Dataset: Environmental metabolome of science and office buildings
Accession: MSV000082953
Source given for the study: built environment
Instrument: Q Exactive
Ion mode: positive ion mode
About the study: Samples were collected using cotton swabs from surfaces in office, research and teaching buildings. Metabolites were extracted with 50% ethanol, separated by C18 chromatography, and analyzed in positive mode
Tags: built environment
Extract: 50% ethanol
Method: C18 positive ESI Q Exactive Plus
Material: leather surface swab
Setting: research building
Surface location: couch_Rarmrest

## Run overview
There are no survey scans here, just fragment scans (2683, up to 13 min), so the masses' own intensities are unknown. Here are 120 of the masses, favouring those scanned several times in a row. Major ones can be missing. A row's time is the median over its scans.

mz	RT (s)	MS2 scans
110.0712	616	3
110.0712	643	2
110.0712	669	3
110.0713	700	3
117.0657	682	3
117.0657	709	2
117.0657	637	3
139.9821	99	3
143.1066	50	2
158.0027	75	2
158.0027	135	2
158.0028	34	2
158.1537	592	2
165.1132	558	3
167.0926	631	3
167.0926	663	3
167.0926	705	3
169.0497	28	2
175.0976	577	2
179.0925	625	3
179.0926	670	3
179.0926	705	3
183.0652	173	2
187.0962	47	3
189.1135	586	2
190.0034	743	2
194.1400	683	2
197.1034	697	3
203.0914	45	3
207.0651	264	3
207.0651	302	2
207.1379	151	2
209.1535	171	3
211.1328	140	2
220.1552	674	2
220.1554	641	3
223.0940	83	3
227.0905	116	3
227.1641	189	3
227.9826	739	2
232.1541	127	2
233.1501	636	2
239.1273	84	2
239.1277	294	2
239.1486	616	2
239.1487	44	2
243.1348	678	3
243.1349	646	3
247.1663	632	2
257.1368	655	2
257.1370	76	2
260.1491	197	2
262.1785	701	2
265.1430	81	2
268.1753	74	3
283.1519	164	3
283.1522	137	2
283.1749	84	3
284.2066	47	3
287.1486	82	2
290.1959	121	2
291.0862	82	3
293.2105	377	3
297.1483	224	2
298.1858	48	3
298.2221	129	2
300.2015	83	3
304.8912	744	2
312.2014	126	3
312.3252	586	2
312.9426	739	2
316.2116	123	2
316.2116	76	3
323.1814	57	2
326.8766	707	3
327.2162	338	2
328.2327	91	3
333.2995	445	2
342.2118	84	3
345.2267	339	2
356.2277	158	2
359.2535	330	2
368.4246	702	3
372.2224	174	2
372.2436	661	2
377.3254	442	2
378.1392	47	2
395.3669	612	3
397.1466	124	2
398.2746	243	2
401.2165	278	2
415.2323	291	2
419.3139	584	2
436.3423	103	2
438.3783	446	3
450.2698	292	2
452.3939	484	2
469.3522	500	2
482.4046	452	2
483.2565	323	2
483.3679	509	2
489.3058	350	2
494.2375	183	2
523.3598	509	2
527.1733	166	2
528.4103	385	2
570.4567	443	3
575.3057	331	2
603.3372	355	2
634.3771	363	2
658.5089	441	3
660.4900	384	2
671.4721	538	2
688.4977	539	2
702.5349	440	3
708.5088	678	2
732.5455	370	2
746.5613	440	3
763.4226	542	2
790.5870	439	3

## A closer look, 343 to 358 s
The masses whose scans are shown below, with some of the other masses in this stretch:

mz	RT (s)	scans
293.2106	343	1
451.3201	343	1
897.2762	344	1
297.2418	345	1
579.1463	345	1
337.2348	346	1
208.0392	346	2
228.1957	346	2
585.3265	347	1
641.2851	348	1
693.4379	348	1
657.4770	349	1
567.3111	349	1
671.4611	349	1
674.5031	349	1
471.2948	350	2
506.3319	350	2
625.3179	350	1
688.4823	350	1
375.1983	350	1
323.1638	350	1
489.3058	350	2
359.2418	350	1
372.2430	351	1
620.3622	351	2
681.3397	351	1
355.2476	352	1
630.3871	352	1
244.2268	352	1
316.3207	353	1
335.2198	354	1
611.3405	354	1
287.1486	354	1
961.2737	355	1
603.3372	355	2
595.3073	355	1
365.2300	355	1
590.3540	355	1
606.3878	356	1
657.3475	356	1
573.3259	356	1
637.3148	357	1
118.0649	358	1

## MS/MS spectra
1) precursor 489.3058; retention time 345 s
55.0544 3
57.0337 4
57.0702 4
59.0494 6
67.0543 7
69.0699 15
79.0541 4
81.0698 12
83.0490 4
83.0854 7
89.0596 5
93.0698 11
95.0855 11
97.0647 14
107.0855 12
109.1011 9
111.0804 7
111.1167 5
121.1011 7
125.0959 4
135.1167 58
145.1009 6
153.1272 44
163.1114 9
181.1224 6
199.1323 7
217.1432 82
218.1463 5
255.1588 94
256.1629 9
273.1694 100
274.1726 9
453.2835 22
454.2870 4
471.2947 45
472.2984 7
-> Tentative composition C25H45O9+.
Assigned peaks:
  59.0494 C3H7O+
  67.0543 C5H7+
  69.0699 C5H9+
  81.0698 C6H9+
  83.0854 C6H11+
  89.0596 C4H9O2+
  93.0698 C7H9+
  95.0855 C7H11+
  97.0647 C6H9O+
  107.0855 C8H11+
  109.1011 C8H13+
  111.0804 C7H11O+
  111.1167 C8H15+
  121.1011 C9H13+
  125.0959 C8H13O+
  135.1167 C10H15+
  145.1009 C11H13+
  153.1272 C10H17O+
  163.1114 C11H15O+
  181.1224 C11H17O2+
  199.1323 C11H19O3+
  217.1432 C11H21O4+
  255.1588 C14H23O4+
  273.1694 C14H25O5+
  453.2835 C25H41O7+ (loss of 2 H2O)
  471.2947 C25H43O8+ (loss of H2O)

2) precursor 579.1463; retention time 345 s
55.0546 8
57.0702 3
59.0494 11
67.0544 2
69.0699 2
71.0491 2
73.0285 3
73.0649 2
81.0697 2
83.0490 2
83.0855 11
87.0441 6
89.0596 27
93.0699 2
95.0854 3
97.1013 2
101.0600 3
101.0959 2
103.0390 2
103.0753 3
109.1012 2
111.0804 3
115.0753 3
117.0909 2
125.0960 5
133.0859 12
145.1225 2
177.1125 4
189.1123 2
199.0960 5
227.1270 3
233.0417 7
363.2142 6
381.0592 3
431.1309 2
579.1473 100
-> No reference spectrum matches. Ranked ion formulas (unconfirmed): C28H28NaO12+, score 0.33. Small ions: 145.1225 C8H17O2+, 133.0859 C6H13O3+, 125.0960 C8H13O+, 117.0909 C6H13O2+, 115.0753 C6H11O2+, 111.0804 C7H11O+, 109.1012 C8H13+, 103.0753 C5H11O2+, 103.0390 C4H7O3+, 101.0959 C6H13O+, 101.0600 C5H9O2+, 97.1013 C7H13+, 95.0854 C7H11+, 93.0699 C7H9+, 89.0596 C4H9O2+, 87.0441 C4H7O2+, 83.0855 C6H11+, 83.0490 C5H7O+, 81.0697 C6H9+, 73.0649 C4H9O+, 73.0285 C3H5O2+, 71.0491 C4H7O+, 69.0699 C5H9+, 67.0544 C5H7+, 59.0494 C3H7O+, 57.0702 C4H9+, 55.0546 C4H7+. Commonly read as 133.0859 (polyethylene glycol unit), 89.0596 (polyethylene glycol unit), though other structures fit.

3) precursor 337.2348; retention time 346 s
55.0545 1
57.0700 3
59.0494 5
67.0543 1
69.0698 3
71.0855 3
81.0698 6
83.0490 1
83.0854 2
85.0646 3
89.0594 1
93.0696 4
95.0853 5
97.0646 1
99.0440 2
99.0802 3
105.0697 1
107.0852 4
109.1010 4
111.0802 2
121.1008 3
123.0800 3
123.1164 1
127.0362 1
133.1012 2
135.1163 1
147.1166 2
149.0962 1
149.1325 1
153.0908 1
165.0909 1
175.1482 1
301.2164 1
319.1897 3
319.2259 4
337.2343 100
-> Ion C18H34NaO4+, likely [M+Na]+ of C18H34O4; structure open. A better scan would help confirm this.
Assigned peaks:
  55.0545 C4H7+
  57.0700 C4H9+
  59.0494 C3H7O+
  67.0543 C5H7+
  69.0698 C5H9+
  71.0855 C5H11+
  81.0698 C6H9+
  83.0490 C5H7O+
  83.0854 C6H11+
  85.0646 C5H9O+
  93.0696 C7H9+
  95.0853 C7H11+
  97.0646 C6H9O+
  99.0440 C5H7O2+
  99.0802 C6H11O+
  105.0697 C8H9+
  107.0852 C8H11+
  109.1010 C8H13+
  111.0802 C7H11O+
  121.1008 C9H13+
  123.0800 C8H11O+
  123.1164 C9H15+
  127.0362 C4H8NaO3+
  133.1012 C10H13+
  135.1163 C10H15+
  147.1166 C11H15+
  149.0962 C10H13O+
  149.1325 C11H17+
  153.0908 C9H13O2+
  165.0909 C10H13O2+
  175.1482 C13H19+
  337.2343 C18H34NaO4+ (precursor)

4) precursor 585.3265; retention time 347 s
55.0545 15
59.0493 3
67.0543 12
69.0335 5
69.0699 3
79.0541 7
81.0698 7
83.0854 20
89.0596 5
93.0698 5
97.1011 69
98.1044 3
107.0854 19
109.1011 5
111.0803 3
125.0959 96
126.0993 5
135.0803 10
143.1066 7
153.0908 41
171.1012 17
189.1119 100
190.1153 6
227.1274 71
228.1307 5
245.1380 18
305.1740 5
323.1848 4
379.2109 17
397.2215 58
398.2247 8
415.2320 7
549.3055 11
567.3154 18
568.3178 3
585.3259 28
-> Tentative composition C30H49O11+.
Assigned peaks:
  55.0545 C4H7+
  67.0543 C5H7+
  69.0335 C4H5O+
  79.0541 C6H7+
  81.0698 C6H9+
  83.0854 C6H11+
  89.0596 C4H9O2+
  93.0698 C7H9+
  97.1011 C7H13+
  107.0854 C8H11+
  109.1011 C8H13+
  125.0959 C8H13O+
  135.0803 C9H11O+
  143.1066 C8H15O2+
  153.0908 C9H13O2+
  171.1012 C9H15O3+
  189.1119 C9H17O4+
  227.1274 C12H19O4+
  245.1380 C12H21O5+
  305.1740 C18H25O4+
  323.1848 C18H27O5+
  379.2109 C21H31O6+
  397.2215 C21H33O7+ (loss of C9H16O4)
  415.2320 C21H35O8+ (loss of C9H14O3)
  549.3055 C30H45O9+ (loss of 2 H2O)
  567.3154 C30H47O10+ (loss of H2O)
  585.3259 C30H49O11+ (precursor)

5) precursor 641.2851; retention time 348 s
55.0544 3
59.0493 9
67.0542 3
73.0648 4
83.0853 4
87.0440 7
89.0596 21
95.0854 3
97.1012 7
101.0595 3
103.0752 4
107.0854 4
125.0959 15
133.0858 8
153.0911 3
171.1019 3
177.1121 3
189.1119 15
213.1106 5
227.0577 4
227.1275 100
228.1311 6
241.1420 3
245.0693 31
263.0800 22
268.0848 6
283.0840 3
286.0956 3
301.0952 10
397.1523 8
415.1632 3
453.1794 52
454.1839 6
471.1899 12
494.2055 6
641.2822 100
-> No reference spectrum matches. Formula: undetermined. Small ions: 133.0858 C6H13O3+, 125.0959 C8H13O+, 97.1012 C7H13+, 89.0596 C4H9O2+, 87.0440 C4H7O2+, 59.0493 C3H7O+. Commonly read as 89.0596 (polyethylene glycol unit), though other structures fit.

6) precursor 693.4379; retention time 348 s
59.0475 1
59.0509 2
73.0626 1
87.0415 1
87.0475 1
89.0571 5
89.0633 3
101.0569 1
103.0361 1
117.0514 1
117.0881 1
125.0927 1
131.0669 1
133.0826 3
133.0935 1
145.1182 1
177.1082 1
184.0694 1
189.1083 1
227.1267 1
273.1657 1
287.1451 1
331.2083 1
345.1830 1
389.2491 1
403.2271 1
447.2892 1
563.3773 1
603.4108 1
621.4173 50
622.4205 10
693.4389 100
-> Ion C33H66NaO13+, likely [M+Na]+ of C33H66O13; structure open. This ion alone may not settle the call.
Assigned peaks:
  621.4173 C30H62NaO11+ (loss of C3H4O2)
  693.4389 C33H66NaO13+ (precursor)

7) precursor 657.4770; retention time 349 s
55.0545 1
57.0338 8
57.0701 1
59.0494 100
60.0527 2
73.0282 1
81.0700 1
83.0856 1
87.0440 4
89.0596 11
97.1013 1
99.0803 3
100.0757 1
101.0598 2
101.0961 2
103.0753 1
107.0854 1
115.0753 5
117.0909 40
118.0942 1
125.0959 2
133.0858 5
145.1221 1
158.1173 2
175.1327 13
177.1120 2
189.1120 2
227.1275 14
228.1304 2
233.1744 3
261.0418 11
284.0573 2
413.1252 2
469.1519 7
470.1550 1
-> Likely PPG (11), CC(O)COC(C)COC(C)COC(C)COC(C)COC(C)COC(C)COC(C)COC(C)COC(C)COC(C)CO (C33H68O12, [M+H]+). Likely class: Organooxygen compounds.
Assigned peaks:
  57.0338 C3H5O+
  59.0494 C3H7O+
  89.0596 C4H9O2+
  115.0753 C6H11O2+
  117.0909 C6H13O2+
  133.0858 C6H13O3+
  175.1327 C9H19O3+
  227.1275 C12H19O4+
Chance of each structure for C33H68O12 [M+H]+:
  PPG (11), CC(O)COC(C)COC(C)COC(C)COC(C)COC(C)COC(C)COC(C)COC(C)COC(C)COC(C)CO, p=72%
  something else, p=28%

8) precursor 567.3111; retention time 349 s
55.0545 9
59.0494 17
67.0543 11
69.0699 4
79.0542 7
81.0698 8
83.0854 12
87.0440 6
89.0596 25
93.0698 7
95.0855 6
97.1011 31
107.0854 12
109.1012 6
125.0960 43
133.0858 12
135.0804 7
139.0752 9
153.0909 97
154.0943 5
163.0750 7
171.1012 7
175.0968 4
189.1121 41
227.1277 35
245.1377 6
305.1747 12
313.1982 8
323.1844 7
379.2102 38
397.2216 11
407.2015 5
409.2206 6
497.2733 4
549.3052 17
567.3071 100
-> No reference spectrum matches. Formula: undetermined. Small ions: 171.1012 C9H15O3+, 135.0804 C9H11O+, 133.0858 C6H13O3+, 125.0960 C8H13O+, 109.1012 C8H13+, 107.0854 C8H11+, 97.1011 C7H13+, 95.0855 C7H11+, 93.0698 C7H9+, 89.0596 C4H9O2+, 87.0440 C4H7O2+, 83.0854 C6H11+, 81.0698 C6H9+, 79.0542 C6H7+, 67.0543 C5H7+, 59.0494 C3H7O+, 55.0545 C4H7+. Commonly read as 89.0596 (polyethylene glycol unit), though other structures fit.

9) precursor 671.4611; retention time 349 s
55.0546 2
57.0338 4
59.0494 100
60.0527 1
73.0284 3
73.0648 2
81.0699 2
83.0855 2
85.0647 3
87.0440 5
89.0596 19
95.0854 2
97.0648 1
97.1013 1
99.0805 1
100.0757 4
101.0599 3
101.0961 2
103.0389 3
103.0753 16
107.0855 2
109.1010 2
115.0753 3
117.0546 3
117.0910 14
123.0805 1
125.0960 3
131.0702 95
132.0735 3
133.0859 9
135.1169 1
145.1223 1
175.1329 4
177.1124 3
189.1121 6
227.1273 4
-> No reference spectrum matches. Ranked ion formulas (unconfirmed): C39H63N2O7+, score 0.10. Small ions: 133.0859 C6H13O3+, 131.0702 C6H11O3+, 117.0910 C6H13O2+, 103.0753 C5H11O2+, 89.0596 C4H9O2+, 59.0494 C3H7O+. Commonly read as 89.0596 (polyethylene glycol unit), though other structures fit.

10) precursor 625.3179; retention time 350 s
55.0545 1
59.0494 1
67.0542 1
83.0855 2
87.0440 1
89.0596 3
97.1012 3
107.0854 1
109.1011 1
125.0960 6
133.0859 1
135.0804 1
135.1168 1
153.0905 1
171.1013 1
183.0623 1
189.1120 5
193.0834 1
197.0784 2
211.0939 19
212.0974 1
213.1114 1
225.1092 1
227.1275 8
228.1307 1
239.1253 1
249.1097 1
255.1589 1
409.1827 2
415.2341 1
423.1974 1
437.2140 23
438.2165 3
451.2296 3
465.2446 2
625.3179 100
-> Tentative composition C30H50NaO12+.
Assigned peaks:
  55.0545 C4H7+
  59.0494 C3H7O+
  83.0855 C6H11+
  89.0596 C4H9O2+
  97.1012 C7H13+
  107.0854 C8H11+
  125.0960 C8H13O+
  133.0859 C6H13O3+
  171.1013 C9H15O3+
  183.0623 C7H12NaO4+
  189.1120 C9H17O4+
  197.0784 C8H14NaO4+
  211.0939 C9H16NaO4+
  213.1114 C11H17O4+
  227.1275 C12H19O4+
  239.1253 C11H20NaO4+
  249.1097 C12H18NaO4+
  255.1589 C14H23O4+
  409.1827 C19H30NaO8+
  423.1974 C20H32NaO8+
  437.2140 C21H34NaO8+ (loss of C9H16O4)
  451.2296 C22H36NaO8+ (loss of C8H14O4)
  465.2446 C23H38NaO8+ (loss of C7H12O4)
  625.3179 C30H50NaO12+ (precursor)

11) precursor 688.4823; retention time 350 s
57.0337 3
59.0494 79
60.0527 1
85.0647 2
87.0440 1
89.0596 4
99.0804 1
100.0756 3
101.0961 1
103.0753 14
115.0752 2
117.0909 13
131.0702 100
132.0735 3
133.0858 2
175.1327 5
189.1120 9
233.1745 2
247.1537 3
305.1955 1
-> Comes out with scan 6, and together they fit one molecule, C33H66O13, as [M+Na]+ there and [M+NH4]+ here. That would make the ion C33H70NO13+.
Assigned peaks:
  59.0494 C3H7O+
  89.0596 C4H9O2+
  103.0753 C5H11O2+
  117.0909 C6H13O2+
  131.0702 C6H11O3+
  175.1327 C9H19O3+
  189.1120 C9H17O4+
Chance of each structure for C33H66O13 [M+NH4]+:
  CC(O)COC(C)COC(C)COC(C)COC(C)COC(C)COC(C)COC(C)COC(C)COC(C)COC(C)C(=O)O (in silico), p=10%
  CC(O)COC(C)COC(C)COC(C)COC(C)COC(C)COC(C)COC(C)COC(C)COC(C)COCCC(=O)O, p=8%
  something else, p=82%

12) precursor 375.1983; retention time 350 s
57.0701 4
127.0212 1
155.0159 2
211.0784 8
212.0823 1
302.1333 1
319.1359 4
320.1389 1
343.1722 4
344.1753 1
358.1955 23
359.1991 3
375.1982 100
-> Ion C22H31O3S+, likely [M+H]+ of C22H30O3S; structure open. Likely class: Benzene and substituted derivatives.
Assigned peaks:
  57.0701 C4H9+
  155.0159 C7H7O2S+
  211.0784 C11H15O2S+ (loss of C11H16O)
  319.1359 C18H23O3S+ (loss of C4H8)
  343.1722 C21H27O2S+ (loss of CH4O)
  358.1955 C22H30O2S+•
  375.1982 C22H31O3S+ (precursor)
Chance of each structure for C22H30O3S [M+H]+:
  Cc1cc(O)c(C(C)(C)C)cc1S(=O)c1cc(C(C)(C)C)c(O)cc1C, p=36%
  Cc1cc(S(=O)c2cc(C)c(O)c(C(C)(C)C)c2)cc(C(C)(C)C)c1O, p=18%
  something else, p=46%

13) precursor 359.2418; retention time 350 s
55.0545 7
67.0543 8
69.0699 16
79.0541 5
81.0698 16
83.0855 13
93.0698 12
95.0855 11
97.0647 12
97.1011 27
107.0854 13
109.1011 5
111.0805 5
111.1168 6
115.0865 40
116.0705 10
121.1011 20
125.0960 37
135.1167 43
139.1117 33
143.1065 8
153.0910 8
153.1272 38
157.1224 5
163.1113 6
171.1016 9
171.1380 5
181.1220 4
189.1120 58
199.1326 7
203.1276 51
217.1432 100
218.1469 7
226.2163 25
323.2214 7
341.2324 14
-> Ion C19H35O6+, likely [M+H]+ of C19H34O6; structure open. A better scan would help confirm this.
Assigned peaks:
  55.0545 C4H7+
  67.0543 C5H7+
  69.0699 C5H9+
  79.0541 C6H7+
  81.0698 C6H9+
  83.0855 C6H11+
  93.0698 C7H9+
  95.0855 C7H11+
  97.0647 C6H9O+
  97.1011 C7H13+
  107.0854 C8H11+
  109.1011 C8H13+
  111.0805 C7H11O+
  111.1168 C8H15+
  121.1011 C9H13+
  125.0960 C8H13O+
  135.1167 C10H15+
  139.1117 C9H15O+
  143.1065 C8H15O2+
  153.0910 C9H13O2+
  153.1272 C10H17O+
  157.1224 C9H17O2+
  163.1113 C11H15O+
  171.1016 C9H15O3+ (loss of C10H20O3)
  171.1380 C10H19O2+ (loss of C9H16O4)
  181.1220 C11H17O2+ (loss of C8H18O4)
  189.1120 C9H17O4+ (loss of C10H18O2)
  199.1326 C11H19O3+ (loss of C8H16O3)
  203.1276 C10H19O4+ (loss of C9H16O2)
  217.1432 C11H21O4+ (loss of C8H14O2)
  323.2214 C19H31O4+ (loss of 2 H2O)
  341.2324 C19H33O5+ (loss of H2O)

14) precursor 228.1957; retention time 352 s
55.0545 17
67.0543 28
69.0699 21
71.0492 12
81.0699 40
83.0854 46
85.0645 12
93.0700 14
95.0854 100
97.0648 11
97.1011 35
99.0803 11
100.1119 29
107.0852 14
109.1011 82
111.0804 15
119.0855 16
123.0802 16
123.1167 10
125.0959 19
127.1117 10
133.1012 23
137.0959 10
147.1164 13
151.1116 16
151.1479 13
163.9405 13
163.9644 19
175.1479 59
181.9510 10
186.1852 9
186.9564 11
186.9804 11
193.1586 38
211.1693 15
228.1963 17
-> Composition C13H26NO2+; not identified further. Likely class: Fatty Acyls.
Assigned peaks:
  55.0545 C4H7+ (loss of C9H19NO2)
  67.0543 C5H7+ (loss of C8H19NO2)
  69.0699 C5H9+ (loss of C8H17NO2)
  71.0492 C4H7O+ (loss of C9H19NO)
  81.0699 C6H9+ (loss of C7H17NO2)
  83.0854 C6H11+ (loss of C7H15NO2)
  85.0645 C5H9O+ (loss of C8H17NO)
  93.0700 C7H9+
  95.0854 C7H11+ (loss of C6H15NO2)
  97.0648 C6H9O+ (loss of C7H17NO)
  97.1011 C7H13+ (loss of C6H13NO2)
  99.0803 C6H11O+ (loss of C7H15NO)
  100.1119 C6H14N+ (loss of C7H12O2)
  107.0852 C8H11+
  109.1011 C8H13+ (loss of C5H13NO2)
  111.0804 C7H11O+ (loss of C6H15NO)
  119.0855 C9H11+
  123.0802 C8H11O+
  123.1167 C9H15+ (loss of C4H11NO2)
  125.0959 C8H13O+ (loss of C5H13NO)
  127.1117 C8H15O+ (loss of C5H11NO)
  133.1012 C10H13+
  147.1164 C11H15+
  151.1116 C10H15O+
  151.1479 C11H19+ (loss of C2H7NO2)
  175.1479 C13H19+ (loss of 2 H2O + NH3)
  186.1852 C11H24NO+ (loss of C2H2O)
  193.1586 C13H21O+ (loss of H2O + NH3)
  211.1693 C13H23O2+ (loss of NH3)
  228.1963 C13H26NO2+ (precursor)

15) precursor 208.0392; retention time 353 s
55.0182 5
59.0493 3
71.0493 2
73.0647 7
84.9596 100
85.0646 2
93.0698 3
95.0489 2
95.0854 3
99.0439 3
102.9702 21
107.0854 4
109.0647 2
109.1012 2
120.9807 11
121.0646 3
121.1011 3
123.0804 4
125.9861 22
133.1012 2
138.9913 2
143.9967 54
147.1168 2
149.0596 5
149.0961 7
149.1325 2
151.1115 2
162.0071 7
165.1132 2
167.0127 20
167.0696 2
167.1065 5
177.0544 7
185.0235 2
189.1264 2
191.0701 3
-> Reads as inorganic or metal-containing ion.

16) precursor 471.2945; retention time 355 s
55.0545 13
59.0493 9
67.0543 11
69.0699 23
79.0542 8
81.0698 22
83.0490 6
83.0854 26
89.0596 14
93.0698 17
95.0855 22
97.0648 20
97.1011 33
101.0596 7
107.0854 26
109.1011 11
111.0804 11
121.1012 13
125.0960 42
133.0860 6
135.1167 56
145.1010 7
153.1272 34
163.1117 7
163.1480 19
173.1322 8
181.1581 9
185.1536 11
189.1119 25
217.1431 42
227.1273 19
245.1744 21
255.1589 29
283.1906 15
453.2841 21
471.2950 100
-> Tentative composition C25H43O8+.
Assigned peaks:
  55.0545 C4H7+
  59.0493 C3H7O+
  67.0543 C5H7+
  69.0699 C5H9+
  79.0542 C6H7+
  81.0698 C6H9+
  83.0490 C5H7O+
  83.0854 C6H11+
  89.0596 C4H9O2+
  93.0698 C7H9+
  95.0855 C7H11+
  97.0648 C6H9O+
  97.1011 C7H13+
  101.0596 C5H9O2+
  107.0854 C8H11+
  109.1011 C8H13+
  111.0804 C7H11O+
  121.1012 C9H13+
  125.0960 C8H13O+
  133.0860 C6H13O3+
  135.1167 C10H15+
  145.1010 C11H13+
  153.1272 C10H17O+
  163.1117 C11H15O+
  163.1480 C12H19+
  173.1322 C13H17+
  181.1581 C12H21O+
  185.1536 C11H21O2+
  189.1119 C9H17O4+
  217.1431 C11H21O4+
  227.1273 C12H19O4+
  245.1744 C13H25O4+
  255.1589 C14H23O4+
  283.1906 C16H27O4+ (loss of C9H16O4)
  453.2841 C25H41O7+ (loss of H2O)
  471.2950 C25H43O8+ (precursor)

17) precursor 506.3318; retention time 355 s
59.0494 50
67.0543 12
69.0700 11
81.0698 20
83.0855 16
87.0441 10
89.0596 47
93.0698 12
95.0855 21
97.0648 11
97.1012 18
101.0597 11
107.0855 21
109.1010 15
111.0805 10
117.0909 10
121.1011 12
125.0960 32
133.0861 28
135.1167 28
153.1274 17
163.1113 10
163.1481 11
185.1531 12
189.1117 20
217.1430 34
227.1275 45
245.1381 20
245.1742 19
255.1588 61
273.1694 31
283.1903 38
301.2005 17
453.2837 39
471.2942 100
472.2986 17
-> Tentative composition C25H48NO9+. This ion alone may not settle the call.
Assigned peaks:
  59.0494 C3H7O+
  67.0543 C5H7+
  69.0700 C5H9+
  81.0698 C6H9+
  83.0855 C6H11+
  87.0441 C4H7O2+
  89.0596 C4H9O2+
  93.0698 C7H9+
  95.0855 C7H11+
  97.0648 C6H9O+
  97.1012 C7H13+
  101.0597 C5H9O2+
  107.0855 C8H11+
  109.1010 C8H13+
  111.0805 C7H11O+
  117.0909 C6H13O2+
  121.1011 C9H13+
  125.0960 C8H13O+
  133.0861 C6H13O3+
  135.1167 C10H15+
  153.1274 C10H17O+
  163.1113 C11H15O+
  163.1481 C12H19+
  185.1531 C11H21O2+
  189.1117 C9H17O4+
  217.1430 C11H21O4+
  227.1275 C12H19O4+
  245.1381 C12H21O5+
  245.1742 C13H25O4+
  255.1588 C14H23O4+
  273.1694 C14H25O5+
  283.1903 C16H27O4+
  301.2005 C16H29O5+
  453.2837 C25H41O7+ (loss of 2 H2O + NH3)
  471.2942 C25H43O8+ (loss of H2O + NH3)

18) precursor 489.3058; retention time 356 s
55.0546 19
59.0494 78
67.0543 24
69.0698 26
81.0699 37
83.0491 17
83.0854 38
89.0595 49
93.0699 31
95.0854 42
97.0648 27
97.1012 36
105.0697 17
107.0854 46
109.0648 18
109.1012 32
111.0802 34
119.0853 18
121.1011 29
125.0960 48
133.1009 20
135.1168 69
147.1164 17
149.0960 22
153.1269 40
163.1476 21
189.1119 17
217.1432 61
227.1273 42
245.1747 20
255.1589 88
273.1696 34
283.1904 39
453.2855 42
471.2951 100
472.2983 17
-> Composition C25H45O9+; not identified further. Likely class: Glycerolipids.
Assigned peaks:
  55.0546 C4H7+
  59.0494 C3H7O+
  67.0543 C5H7+
  69.0698 C5H9+
  81.0699 C6H9+
  83.0491 C5H7O+
  83.0854 C6H11+
  89.0595 C4H9O2+
  93.0699 C7H9+
  95.0854 C7H11+
  97.0648 C6H9O+
  97.1012 C7H13+
  105.0697 C8H9+
  107.0854 C8H11+
  109.0648 C7H9O+
  109.1012 C8H13+
  111.0802 C7H11O+
  119.0853 C9H11+
  121.1011 C9H13+
  125.0960 C8H13O+
  133.1009 C10H13+
  135.1168 C10H15+
  147.1164 C11H15+
  149.0960 C10H13O+
  153.1269 C10H17O+
  163.1476 C12H19+
  189.1119 C9H17O4+
  217.1432 C11H21O4+
  227.1273 C12H19O4+
  245.1747 C13H25O4+
  255.1589 C14H23O4+
  273.1696 C14H25O5+
  283.1904 C16H27O4+
  453.2855 C25H41O7+ (loss of 2 H2O)
  471.2951 C25H43O8+ (loss of H2O)

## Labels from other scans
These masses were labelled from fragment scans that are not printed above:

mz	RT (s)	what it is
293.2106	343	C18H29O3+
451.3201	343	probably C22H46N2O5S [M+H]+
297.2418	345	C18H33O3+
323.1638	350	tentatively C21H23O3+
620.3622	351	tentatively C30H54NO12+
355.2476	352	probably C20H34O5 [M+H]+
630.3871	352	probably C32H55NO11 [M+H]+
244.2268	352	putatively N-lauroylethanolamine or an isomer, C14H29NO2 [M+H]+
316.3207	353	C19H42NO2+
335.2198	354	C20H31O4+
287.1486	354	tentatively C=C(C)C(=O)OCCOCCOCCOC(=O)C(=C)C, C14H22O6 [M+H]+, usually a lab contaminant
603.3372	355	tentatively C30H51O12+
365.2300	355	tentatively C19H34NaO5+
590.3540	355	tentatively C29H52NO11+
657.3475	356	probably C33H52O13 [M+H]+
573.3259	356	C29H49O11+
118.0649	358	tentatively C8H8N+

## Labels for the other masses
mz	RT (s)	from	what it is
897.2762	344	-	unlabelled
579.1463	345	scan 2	unlabelled
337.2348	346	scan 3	probably C18H34O4 [M+Na]+
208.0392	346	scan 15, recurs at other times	probably an inorganic or metal-containing ion (perhaps background, or a peak's tail)
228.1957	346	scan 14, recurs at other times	C13H26NO2+ (perhaps background, or a peak's tail)
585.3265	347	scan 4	tentatively C30H49O11+
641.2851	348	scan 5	unlabelled
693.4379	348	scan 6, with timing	probably [M+Na]+ of the molecule that gives 688.4823 (C33H66O13)
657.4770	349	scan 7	likely PPG (11), C33H68O12 [M+H]+, usually a lab contaminant
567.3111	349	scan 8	unlabelled
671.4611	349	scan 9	unlabelled
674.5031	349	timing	probably [M+NH4]+ of the molecule that gives 657.4770 (likely PPG (11)), usually a lab contaminant
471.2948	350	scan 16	tentatively C25H43O8+
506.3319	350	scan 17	tentatively C25H48NO9+
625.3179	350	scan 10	tentatively C30H50NaO12+
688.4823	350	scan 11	probably C33H66O13 [M+NH4]+
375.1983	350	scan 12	probably C22H30O3S [M+H]+
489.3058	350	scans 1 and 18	tentatively C25H45O9+
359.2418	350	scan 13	probably C19H34O6 [M+H]+
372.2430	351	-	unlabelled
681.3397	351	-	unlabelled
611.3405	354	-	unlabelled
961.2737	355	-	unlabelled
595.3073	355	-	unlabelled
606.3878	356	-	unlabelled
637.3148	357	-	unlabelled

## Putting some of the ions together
- At 349 s, 2 masses probably come from one molecule, likely PPG (11) (C33H68O12), usually a lab contaminant: 657.4770 [M+H]+ and 674.5031 [M+NH4]+.
- At 350 s, 2 masses probably come from one molecule, C33H66O13: 688.4823 [M+NH4]+ and 693.4379 [M+Na]+.